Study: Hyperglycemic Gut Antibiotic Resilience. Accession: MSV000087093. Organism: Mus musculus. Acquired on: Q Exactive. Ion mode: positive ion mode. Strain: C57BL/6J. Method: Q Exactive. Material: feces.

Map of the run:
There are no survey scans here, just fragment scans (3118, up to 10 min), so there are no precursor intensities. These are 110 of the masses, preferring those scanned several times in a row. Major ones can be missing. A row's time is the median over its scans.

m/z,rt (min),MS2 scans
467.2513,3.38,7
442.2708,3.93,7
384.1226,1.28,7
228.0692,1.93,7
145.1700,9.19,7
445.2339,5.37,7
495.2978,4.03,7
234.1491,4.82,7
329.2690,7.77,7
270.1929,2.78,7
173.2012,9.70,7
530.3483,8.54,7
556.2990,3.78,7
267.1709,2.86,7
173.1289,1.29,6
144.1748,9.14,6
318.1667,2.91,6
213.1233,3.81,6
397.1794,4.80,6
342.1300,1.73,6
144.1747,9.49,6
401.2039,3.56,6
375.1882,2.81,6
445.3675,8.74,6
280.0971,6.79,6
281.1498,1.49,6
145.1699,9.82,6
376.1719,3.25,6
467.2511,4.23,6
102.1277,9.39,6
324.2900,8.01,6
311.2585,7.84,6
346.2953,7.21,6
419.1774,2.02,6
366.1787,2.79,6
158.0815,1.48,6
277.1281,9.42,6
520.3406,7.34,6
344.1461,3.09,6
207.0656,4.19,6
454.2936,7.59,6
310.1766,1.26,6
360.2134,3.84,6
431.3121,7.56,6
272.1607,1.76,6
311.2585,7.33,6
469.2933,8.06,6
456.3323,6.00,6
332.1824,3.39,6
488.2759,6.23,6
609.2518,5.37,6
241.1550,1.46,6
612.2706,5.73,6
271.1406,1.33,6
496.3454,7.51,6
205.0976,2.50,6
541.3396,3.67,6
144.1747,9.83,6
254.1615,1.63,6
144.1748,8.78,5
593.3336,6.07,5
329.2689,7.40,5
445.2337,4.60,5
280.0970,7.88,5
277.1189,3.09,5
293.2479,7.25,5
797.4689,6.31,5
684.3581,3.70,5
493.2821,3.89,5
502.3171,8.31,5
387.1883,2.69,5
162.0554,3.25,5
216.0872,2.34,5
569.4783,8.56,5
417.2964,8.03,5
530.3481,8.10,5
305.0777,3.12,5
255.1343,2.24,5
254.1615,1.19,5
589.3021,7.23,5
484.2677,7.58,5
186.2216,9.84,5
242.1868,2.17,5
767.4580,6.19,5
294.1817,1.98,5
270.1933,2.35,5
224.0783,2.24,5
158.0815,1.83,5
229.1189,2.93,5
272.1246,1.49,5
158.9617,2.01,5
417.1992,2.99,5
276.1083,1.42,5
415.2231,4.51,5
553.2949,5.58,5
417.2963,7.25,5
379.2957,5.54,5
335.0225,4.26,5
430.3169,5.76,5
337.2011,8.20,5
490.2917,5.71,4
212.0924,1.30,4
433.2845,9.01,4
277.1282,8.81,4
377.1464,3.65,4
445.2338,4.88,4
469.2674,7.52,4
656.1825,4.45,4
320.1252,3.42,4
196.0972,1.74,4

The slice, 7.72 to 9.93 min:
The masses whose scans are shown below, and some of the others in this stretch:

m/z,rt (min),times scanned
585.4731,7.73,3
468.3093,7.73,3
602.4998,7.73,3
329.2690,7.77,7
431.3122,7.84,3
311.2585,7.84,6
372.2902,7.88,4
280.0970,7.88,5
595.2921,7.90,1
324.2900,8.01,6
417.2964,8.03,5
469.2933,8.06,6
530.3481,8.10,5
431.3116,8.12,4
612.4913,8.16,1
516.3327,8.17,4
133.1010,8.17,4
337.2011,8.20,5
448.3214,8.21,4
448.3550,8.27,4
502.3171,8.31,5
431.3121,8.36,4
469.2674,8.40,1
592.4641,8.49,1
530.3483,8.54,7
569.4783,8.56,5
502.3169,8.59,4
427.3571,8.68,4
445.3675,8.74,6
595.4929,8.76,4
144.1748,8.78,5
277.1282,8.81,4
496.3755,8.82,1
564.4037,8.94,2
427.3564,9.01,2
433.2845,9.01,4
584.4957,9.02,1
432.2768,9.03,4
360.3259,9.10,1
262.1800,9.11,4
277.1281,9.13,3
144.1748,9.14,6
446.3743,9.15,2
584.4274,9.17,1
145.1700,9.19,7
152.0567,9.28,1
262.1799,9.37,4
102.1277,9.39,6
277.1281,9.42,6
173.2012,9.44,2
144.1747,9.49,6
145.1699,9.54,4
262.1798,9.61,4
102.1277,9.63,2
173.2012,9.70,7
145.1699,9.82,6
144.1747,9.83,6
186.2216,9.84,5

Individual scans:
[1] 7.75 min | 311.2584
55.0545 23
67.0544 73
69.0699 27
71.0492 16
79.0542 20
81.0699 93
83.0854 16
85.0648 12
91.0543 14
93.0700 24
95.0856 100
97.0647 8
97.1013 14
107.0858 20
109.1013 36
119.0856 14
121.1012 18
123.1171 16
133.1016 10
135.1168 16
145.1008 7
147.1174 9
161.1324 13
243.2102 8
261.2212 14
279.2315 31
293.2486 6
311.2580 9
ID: The ion is C19H35O3+. Estimated probability 1.00. Likely class: Fatty Acyls.
Peaks: 55.0545 = C4H7+; 67.0544 = C5H7+; 69.0699 = C5H9+; 71.0492 = C4H7O+; 79.0542 = C6H7+; 81.0699 = C6H9+; 83.0854 = C6H11+; 85.0648 = C5H9O+; 91.0543 = C7H7+; 93.0700 = C7H9+; 95.0856 = C7H11+; 97.0647 = C6H9O+; 97.1013 = C7H13+; 107.0858 = C8H11+; 109.1013 = C8H13+; 119.0856 = C9H11+; 121.1012 = C9H13+; 123.1171 = C9H15+; 133.1016 = C10H13+; 135.1168 = C10H15+; 145.1008 = C11H13+; 147.1174 = C11H15+; 161.1324 = C12H17+; 243.2102 = C18H27+; 261.2212 = C18H29O+; 279.2315 = C18H31O2+ (loss of CH4O); 293.2486 = C19H33O2+ (loss of H2O); 311.2580 = C19H35O3+ (precursor)

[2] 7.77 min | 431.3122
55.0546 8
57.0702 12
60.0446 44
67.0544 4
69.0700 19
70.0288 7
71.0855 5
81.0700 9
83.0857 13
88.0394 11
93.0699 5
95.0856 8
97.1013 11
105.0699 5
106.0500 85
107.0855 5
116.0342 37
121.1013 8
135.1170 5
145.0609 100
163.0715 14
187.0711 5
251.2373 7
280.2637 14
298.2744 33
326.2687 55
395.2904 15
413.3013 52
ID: C22H43N2O6+; most likely C22H42N2O6 as [M+H]+. No structure assigned. Estimated probability 0.98. Likely class: Carboxylic acids and derivatives.
Peaks: 55.0546 = C4H7+; 57.0702 = C4H9+; 60.0446 = C2H6NO+; 67.0544 = C5H7+; 69.0700 = C5H9+; 70.0288 = C3H4NO+; 71.0855 = C5H11+; 81.0700 = C6H9+; 83.0857 = C6H11+; 88.0394 = C3H6NO2+; 93.0699 = C7H9+; 95.0856 = C7H11+; 97.1013 = C7H13+; 105.0699 = C8H9+; 106.0500 = C3H8NO3+; 107.0855 = C8H11+; 116.0342 = C4H6NO3+; 121.1013 = C9H13+; 135.1170 = C10H15+; 145.0609 = C5H9N2O3+; 163.0715 = C5H11N2O4+; 187.0711 = C7H11N2O4+; 251.2373 = C17H31O+; 280.2637 = C18H34NO+; 298.2744 = C18H36NO2+; 326.2687 = C19H36NO3+; 395.2904 = C22H39N2O4+ (loss of 2 H2O); 413.3013 = C22H41N2O5+ (loss of H2O)

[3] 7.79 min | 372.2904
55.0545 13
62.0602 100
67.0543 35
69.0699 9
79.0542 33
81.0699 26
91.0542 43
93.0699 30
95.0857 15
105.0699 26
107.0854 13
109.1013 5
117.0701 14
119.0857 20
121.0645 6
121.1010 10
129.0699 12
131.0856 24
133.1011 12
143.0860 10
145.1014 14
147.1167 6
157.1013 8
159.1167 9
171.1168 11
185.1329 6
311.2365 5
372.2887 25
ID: Level 3: NAE 22:6 | C24H37NO2 | [M+H]+.
Peaks: 55.0545 = C4H7+; 62.0602 = C2H8NO+; 67.0543 = C5H7+; 69.0699 = C5H9+; 79.0542 = C6H7+; 81.0699 = C6H9+; 91.0542 = C7H7+; 93.0699 = C7H9+; 95.0857 = C7H11+; 105.0699 = C8H9+; 107.0854 = C8H11+; 109.1013 = C8H13+; 117.0701 = C9H9+; 119.0857 = C9H11+; 121.0645 = C8H9O+; 121.1010 = C9H13+; 129.0699 = C10H9+; 131.0856 = C10H11+; 133.1011 = C10H13+; 143.0860 = C11H11+; 145.1014 = C11H13+; 147.1167 = C11H15+; 157.1013 = C12H13+; 159.1167 = C12H15+; 171.1168 = C13H15+; 185.1329 = C14H17+; 311.2365 = C22H31O+ (loss of C2H7NO); 372.2887 = C24H38NO2+ (precursor)

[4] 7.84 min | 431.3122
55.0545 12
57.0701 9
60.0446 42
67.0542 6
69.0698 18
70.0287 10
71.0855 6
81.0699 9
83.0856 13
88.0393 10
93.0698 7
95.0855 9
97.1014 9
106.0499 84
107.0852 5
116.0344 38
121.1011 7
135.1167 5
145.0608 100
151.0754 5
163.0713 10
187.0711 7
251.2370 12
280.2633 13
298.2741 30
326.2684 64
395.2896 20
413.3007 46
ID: C22H43N2O6+; most likely C22H42N2O6 as [M+H]+. No structure assigned. Estimated probability 0.98. Likely class: Carboxylic acids and derivatives.
Peaks: 55.0545 = C4H7+; 57.0701 = C4H9+; 60.0446 = C2H6NO+; 67.0542 = C5H7+; 69.0698 = C5H9+; 70.0287 = C3H4NO+; 71.0855 = C5H11+; 81.0699 = C6H9+; 83.0856 = C6H11+; 88.0393 = C3H6NO2+; 93.0698 = C7H9+; 95.0855 = C7H11+; 97.1014 = C7H13+; 106.0499 = C3H8NO3+; 107.0852 = C8H11+; 116.0344 = C4H6NO3+; 121.1011 = C9H13+; 135.1167 = C10H15+; 145.0608 = C5H9N2O3+; 151.0754 = C9H11O2+; 163.0713 = C5H11N2O4+; 187.0711 = C7H11N2O4+; 251.2370 = C17H31O+; 280.2633 = C18H34NO+; 298.2741 = C18H36NO2+; 326.2684 = C19H36NO3+; 395.2896 = C22H39N2O4+ (loss of 2 H2O); 413.3007 = C22H41N2O5+ (loss of H2O)

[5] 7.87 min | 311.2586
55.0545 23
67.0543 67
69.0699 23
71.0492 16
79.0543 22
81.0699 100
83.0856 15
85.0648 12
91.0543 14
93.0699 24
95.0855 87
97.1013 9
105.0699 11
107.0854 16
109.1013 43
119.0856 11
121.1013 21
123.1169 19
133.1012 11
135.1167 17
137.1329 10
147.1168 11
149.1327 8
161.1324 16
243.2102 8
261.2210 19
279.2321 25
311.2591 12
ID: The ion is C19H35O3+. Estimated probability 1.00. Likely class: Fatty Acyls.
Peaks: 55.0545 = C4H7+; 67.0543 = C5H7+; 69.0699 = C5H9+; 71.0492 = C4H7O+; 79.0543 = C6H7+; 81.0699 = C6H9+; 83.0856 = C6H11+; 85.0648 = C5H9O+; 91.0543 = C7H7+; 93.0699 = C7H9+; 95.0855 = C7H11+; 97.1013 = C7H13+; 105.0699 = C8H9+; 107.0854 = C8H11+; 109.1013 = C8H13+; 119.0856 = C9H11+; 121.1013 = C9H13+; 123.1169 = C9H15+; 133.1012 = C10H13+; 135.1167 = C10H15+; 137.1329 = C10H17+; 147.1168 = C11H15+; 149.1327 = C11H17+; 161.1324 = C12H17+; 243.2102 = C18H27+; 261.2210 = C18H29O+; 279.2321 = C18H31O2+ (loss of CH4O); 311.2591 = C19H35O3+ (precursor)

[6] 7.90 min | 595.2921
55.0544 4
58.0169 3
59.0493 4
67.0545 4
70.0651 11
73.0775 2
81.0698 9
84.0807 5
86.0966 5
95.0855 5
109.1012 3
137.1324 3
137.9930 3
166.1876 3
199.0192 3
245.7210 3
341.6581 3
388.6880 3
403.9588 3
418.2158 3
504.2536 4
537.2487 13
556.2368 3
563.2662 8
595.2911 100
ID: Ion formula probably C35H39N4O5+. Estimated probability 0.63.
Peaks: 55.0544 = C4H7+; 59.0493 = C3H7O+; 67.0545 = C5H7+; 70.0651 = C4H8N+; 81.0698 = C6H9+; 84.0807 = C5H10N+; 86.0966 = C5H12N+; 95.0855 = C7H11+; 109.1012 = C8H13+; 137.1324 = C10H17+; 137.9930 = C4N3O3+; 418.2158 = C30H28NO+; 504.2536 = C34H34NO3+ (loss of CH5N3O2); 537.2487 = C32H33N4O4+ (loss of C3H6O); 563.2662 = C34H35N4O4+ (loss of CH4O); 595.2911 = C35H39N4O5+ (precursor)

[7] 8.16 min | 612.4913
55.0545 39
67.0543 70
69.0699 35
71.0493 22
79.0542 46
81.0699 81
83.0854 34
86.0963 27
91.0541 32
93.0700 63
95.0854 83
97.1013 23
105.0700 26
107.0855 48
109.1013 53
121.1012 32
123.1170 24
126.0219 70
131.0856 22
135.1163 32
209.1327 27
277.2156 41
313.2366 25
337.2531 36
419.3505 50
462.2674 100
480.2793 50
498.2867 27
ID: Small ions: 135.1163 C10H15+, 131.0856 C10H11+, 123.1170 C9H15+, 121.1012 C9H13+, 109.1013 C8H13+, 107.0855 C8H11+, 105.0700 C8H9+, 97.1013 C7H13+, 95.0854 C7H11+, 93.0700 C7H9+, 91.0541 C7H7+, 86.0963 C5H12N+, 83.0854 C6H11+, 81.0699 C6H9+, 79.0542 C6H7+, 71.0493 C4H7O+, 69.0699 C5H9+, 67.0543 C5H7+, 55.0545 C4H7+. Commonly read as 91.0541 (benzyl or tropylium), 86.0963 (leucine or isoleucine immonium), though other structures fit.

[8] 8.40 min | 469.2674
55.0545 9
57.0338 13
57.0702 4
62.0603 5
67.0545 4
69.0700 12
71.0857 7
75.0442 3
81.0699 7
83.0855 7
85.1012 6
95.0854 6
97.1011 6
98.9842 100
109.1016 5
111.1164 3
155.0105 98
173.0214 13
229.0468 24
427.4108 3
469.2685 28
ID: C22H42KN2O6+; most likely C22H42N2O6 as [M+K]+. No structure assigned. Estimated probability 0.81. Likely class: Carboxylic acids and derivatives. Another ion of the same compound would help confirm this.
Peaks: 55.0545 = C4H7+; 57.0338 = C3H5O+; 57.0702 = C4H9+; 62.0603 = C2H8NO+; 69.0700 = C5H9+; 71.0857 = C5H11+; 81.0699 = C6H9+; 83.0855 = C6H11+; 85.1012 = C6H13+; 95.0854 = C7H11+; 97.1011 = C7H13+; 98.9842 = C2H4KO2+; 109.1016 = C8H13+; 155.0105 = C5H8KO3+; 173.0214 = C5H10KO4+; 229.0468 = C8H14KO5+; 469.2685 = C22H42KN2O6+ (precursor)

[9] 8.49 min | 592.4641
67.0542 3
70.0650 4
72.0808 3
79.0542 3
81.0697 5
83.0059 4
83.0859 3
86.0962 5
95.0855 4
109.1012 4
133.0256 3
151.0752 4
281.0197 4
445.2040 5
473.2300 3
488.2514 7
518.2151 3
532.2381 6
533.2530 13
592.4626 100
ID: Small ions: 109.1012 C8H13+, 95.0855 C7H11+, 86.0962 C5H12N+, 83.0859 C6H11+, 81.0697 C6H9+, 79.0542 C6H7+, 72.0808 C4H10N+, 70.0650 C4H8N+, 67.0542 C5H7+. Commonly read as 86.0962 (leucine or isoleucine immonium), 70.0650 (proline immonium), though other structures fit.

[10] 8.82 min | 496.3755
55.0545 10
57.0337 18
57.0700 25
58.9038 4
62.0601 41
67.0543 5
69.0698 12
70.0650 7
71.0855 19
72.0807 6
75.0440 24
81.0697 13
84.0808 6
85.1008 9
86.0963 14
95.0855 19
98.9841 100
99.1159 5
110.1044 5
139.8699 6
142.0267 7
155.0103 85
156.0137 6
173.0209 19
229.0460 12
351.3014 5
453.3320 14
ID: Likely the lipid LPE O-20:0 (C25H54NO6P, [M+H]+). This scan alone may not settle the call. Estimated probability 0.76.
Peaks: 55.0545 = C4H7+; 57.0337 = C3H5O+; 57.0700 = C4H9+; 62.0601 = C2H8NO+; 67.0543 = C5H7+; 69.0698 = C5H9+; 70.0650 = C4H8N+; 71.0855 = C5H11+; 72.0807 = C4H10N+; 75.0440 = C3H7O2+; 81.0697 = C6H9+; 84.0808 = C5H10N+; 85.1008 = C6H13+; 86.0963 = C5H12N+; 95.0855 = C7H11+; 98.9841 = H4O4P+; 99.1159 = C7H15+; 142.0267 = C2H9NO4P+; 155.0103 = C3H8O5P+; 173.0209 = C3H10O6P+; 351.3014 = C19H44O3P+

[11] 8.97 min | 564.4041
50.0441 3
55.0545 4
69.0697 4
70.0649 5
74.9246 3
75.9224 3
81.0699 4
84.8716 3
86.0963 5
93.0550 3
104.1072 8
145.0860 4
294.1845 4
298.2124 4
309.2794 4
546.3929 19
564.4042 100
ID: Likely the lipid LPC 21:1 (C29H58NO7P, [M+H]+). Estimated probability 0.71.
Peaks: 55.0545 = C4H7+; 69.0697 = C5H9+; 70.0649 = C4H8N+; 81.0699 = C6H9+; 86.0963 = C5H12N+; 93.0550 = C3H9O3+; 104.1072 = C5H14NO+; 145.0860 = C7H13O3+; 294.1845 = C20H24NO+; 309.2794 = C20H37O2+; 546.3929 = C29H57NO6P+ (loss of H2O); 564.4042 = C29H59NO7P+ (precursor)

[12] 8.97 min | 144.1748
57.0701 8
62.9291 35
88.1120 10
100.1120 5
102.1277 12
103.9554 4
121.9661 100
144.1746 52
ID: Ion formula probably C9H22N+. Much of the strong signal is not assigned to this ion.

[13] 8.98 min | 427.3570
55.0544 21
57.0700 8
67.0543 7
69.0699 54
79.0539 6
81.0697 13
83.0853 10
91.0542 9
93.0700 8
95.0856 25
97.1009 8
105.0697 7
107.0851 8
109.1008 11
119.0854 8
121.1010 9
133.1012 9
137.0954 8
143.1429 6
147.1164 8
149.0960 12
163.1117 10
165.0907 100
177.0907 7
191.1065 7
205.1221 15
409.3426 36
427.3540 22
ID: C29H47O2+; most likely C29H46O2 as [M+H]+. No structure assigned. Estimated probability 0.83. Likely class: Prenol lipids.
Peaks: 55.0544 = C4H7+; 57.0700 = C4H9+; 67.0543 = C5H7+; 69.0699 = C5H9+; 79.0539 = C6H7+; 81.0697 = C6H9+; 83.0853 = C6H11+; 91.0542 = C7H7+; 93.0700 = C7H9+; 95.0856 = C7H11+; 97.1009 = C7H13+; 105.0697 = C8H9+; 107.0851 = C8H11+; 109.1008 = C8H13+; 119.0854 = C9H11+; 121.1010 = C9H13+; 133.1012 = C10H13+; 137.0954 = C9H13O+; 143.1429 = C9H19O+; 147.1164 = C11H15+; 149.0960 = C10H13O+; 163.1117 = C11H15O+; 165.0907 = C10H13O2+; 177.0907 = C11H13O2+; 191.1065 = C12H15O2+; 205.1221 = C13H17O2+; 427.3540 = C29H47O2+ (precursor)
Candidates for C29H46O2 [M+H]+, with the chance of each: 49% CC(C)=CCCC(C)=CCCC(C)CCCC1(C)CCc2c(C)c(O)c(C)c(C)c2O1; 51% none of these

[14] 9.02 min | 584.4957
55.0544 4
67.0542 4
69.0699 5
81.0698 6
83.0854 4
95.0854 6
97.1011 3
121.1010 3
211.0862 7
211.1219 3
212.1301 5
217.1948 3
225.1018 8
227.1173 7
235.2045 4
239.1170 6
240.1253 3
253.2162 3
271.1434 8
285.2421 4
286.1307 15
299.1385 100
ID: Small ions: 95.0854 C7H11+, 81.0698 C6H9+, 69.0699 C5H9+.

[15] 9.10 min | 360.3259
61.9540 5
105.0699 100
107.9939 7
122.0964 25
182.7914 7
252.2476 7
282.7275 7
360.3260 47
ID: C24H42NO+; most likely C24H41NO as [M+H]+. No structure assigned. Estimated probability 0.75.
Peaks: 105.0699 = C8H9+; 122.0964 = C8H12N+; 360.3260 = C24H42NO+ (precursor)

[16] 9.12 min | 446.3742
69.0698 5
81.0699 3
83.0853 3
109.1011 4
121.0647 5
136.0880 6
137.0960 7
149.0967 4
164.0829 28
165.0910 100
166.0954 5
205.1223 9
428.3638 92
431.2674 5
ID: Formula only (level 4): C27H47N3O2, [M+H]+.
Peaks: 69.0698 = C5H9+; 109.1011 = C8H13+; 121.0647 = C8H9O+; 137.0960 = C9H13O+; 149.0967 = C10H13O+; 165.0910 = C10H13O2+; 205.1223 = C13H17O2+; 428.3638 = C27H46N3O+ (loss of H2O)

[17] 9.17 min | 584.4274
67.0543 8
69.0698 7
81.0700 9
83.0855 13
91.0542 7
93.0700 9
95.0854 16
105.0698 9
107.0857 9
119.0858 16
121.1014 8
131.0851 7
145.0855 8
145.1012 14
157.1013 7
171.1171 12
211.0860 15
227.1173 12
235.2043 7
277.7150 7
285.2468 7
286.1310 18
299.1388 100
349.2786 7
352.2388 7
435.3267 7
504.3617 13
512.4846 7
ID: Formula candidates: C31H58N3O7+, score 0.19. Small ions: 171.1171 C13H15+, 157.1013 C12H13+, 145.1012 C11H13+, 131.0851 C10H11+, 121.1014 C9H13+, 119.0858 C9H11+, 107.0857 C8H11+, 105.0698 C8H9+, 95.0854 C7H11+, 93.0700 C7H9+, 91.0542 C7H7+, 83.0855 C6H11+, 81.0700 C6H9+, 69.0698 C5H9+, 67.0543 C5H7+.

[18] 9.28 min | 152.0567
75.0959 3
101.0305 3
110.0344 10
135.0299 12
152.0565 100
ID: The ion is C5H6N5O+. Estimated probability 1.00.
Peaks: 110.0344 = C4H4N3O+ (loss of CH2N2); 135.0299 = C5H3N4O+ (loss of NH3); 152.0565 = C5H6N5O+ (precursor)

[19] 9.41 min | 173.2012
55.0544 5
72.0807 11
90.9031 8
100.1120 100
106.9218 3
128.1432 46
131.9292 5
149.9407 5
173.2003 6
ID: C10H25N2+; most likely C10H24N2 as [M+H]+. No structure assigned. Estimated probability 0.98. Likely class: Organonitrogen compounds.
Peaks: 55.0544 = C4H7+; 72.0807 = C4H10N+; 100.1120 = C6H14N+ (loss of C4H11N); 128.1432 = C8H18N+ (loss of C2H7N); 173.2003 = C10H25N2+ (precursor)

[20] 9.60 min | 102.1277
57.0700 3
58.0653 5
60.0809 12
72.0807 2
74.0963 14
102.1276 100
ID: The ion is C6H16N+. Estimated probability 1.00. Likely class: Organonitrogen compounds.
Peaks: 57.0700 = C4H9+ (loss of C2H7N); 58.0653 = C3H8N+ (loss of C3H8); 60.0809 = C3H10N+ (loss of C3H6); 72.0807 = C4H10N+ (loss of C2H6); 74.0963 = C4H12N+ (loss of C2H4); 102.1276 = C6H16N+ (precursor)

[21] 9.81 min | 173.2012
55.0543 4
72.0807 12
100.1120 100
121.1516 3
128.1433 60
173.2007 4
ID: C10H25N2+; most likely C10H24N2 as [M+H]+. No structure assigned. Estimated probability 0.98. Likely class: Organonitrogen compounds.
Peaks: 72.0807 = C4H10N+; 100.1120 = C6H14N+ (loss of C4H11N); 128.1433 = C8H18N+ (loss of C2H7N); 173.2007 = C10H25N2+ (precursor)

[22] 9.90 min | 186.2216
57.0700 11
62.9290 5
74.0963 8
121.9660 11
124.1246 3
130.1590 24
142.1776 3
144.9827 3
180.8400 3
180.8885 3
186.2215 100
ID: The ion is C12H28N+. Estimated probability 1.00. Likely class: Organonitrogen compounds.
Peaks: 57.0700 = C4H9+; 74.0963 = C4H12N+; 130.1590 = C8H20N+ (loss of C4H8); 186.2215 = C12H28N+ (precursor)

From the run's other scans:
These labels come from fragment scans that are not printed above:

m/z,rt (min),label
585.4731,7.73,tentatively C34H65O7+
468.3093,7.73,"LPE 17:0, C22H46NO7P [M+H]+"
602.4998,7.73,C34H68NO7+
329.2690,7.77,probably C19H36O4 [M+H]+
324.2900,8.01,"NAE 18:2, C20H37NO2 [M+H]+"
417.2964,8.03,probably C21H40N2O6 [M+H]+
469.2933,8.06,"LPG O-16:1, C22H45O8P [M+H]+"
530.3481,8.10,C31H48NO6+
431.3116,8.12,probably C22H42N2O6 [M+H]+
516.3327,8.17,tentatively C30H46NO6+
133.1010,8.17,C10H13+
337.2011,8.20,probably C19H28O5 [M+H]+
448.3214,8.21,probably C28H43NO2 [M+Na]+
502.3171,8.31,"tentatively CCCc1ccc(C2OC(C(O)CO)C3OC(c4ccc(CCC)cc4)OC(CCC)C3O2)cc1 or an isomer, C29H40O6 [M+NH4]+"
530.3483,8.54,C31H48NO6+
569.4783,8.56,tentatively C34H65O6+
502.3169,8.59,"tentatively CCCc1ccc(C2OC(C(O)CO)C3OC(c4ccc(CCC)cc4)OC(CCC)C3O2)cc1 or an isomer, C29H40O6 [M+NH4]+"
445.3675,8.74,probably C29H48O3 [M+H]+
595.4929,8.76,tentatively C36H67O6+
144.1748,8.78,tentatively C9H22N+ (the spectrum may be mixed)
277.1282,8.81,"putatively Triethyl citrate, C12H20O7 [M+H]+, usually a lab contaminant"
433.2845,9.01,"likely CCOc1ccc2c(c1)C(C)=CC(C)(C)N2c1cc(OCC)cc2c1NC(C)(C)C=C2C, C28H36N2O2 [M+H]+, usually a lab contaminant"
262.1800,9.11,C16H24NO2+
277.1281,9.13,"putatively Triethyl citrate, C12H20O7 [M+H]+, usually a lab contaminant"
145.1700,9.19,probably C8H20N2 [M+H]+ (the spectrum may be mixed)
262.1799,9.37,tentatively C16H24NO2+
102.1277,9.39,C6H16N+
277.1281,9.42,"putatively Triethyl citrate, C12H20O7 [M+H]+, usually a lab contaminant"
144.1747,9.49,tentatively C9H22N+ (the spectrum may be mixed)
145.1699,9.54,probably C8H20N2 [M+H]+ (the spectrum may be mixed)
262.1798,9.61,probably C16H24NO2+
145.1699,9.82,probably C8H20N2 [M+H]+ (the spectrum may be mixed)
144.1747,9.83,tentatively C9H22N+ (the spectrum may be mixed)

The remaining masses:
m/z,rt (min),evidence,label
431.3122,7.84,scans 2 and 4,probably C22H42N2O6 [M+H]+
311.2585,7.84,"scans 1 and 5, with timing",probably [M+H-H2O]+ of the molecule that gives 329.2690 (C19H36O4)
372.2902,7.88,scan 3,"NAE 22:6, C24H37NO2 [M+H]+"
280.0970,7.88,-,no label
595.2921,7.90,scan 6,tentatively C35H39N4O5+
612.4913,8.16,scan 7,no label
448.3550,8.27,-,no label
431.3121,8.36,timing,probably [M+H]+ of the molecule that gives 469.2674 (C22H42N2O6)
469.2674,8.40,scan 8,probably C22H42N2O6 [M+K]+
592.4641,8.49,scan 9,no label
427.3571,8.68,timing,probably [M+H-H2O]+ of the molecule that gives 445.3675 (C29H48O3)
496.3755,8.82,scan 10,"likely LPE O-20:0, C25H54NO6P [M+H]+"
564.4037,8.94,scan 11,"likely LPC 21:1, C29H58NO7P [M+H]+"
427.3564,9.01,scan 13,probably C29H46O2 [M+H]+
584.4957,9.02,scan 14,no label
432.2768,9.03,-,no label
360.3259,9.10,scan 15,probably C24H41NO [M+H]+
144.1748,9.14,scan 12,tentatively C9H22N+ (the spectrum may be mixed)
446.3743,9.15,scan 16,probably C27H47N3O2 [M+H]+
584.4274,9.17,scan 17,no label
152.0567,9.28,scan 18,C5H6N5O+
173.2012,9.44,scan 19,probably C10H24N2 [M+H]+
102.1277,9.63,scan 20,C6H16N+
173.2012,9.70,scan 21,probably C10H24N2 [M+H]+
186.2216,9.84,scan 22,C12H28N+

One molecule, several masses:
- At 7.77 min, 2 masses probably come from one molecule, C19H36O4: 329.2690 [M+H]+ and 311.2585 [M+H-H2O]+.
- At 8.40 min, 2 masses probably come from one molecule, C22H42N2O6: 469.2674 [M+K]+ and 431.3121 [M+H]+.
- At 8.74 min, 2 masses probably come from one molecule, C29H48O3: 445.3675 [M+H]+ and 427.3571 [M+H-H2O]+.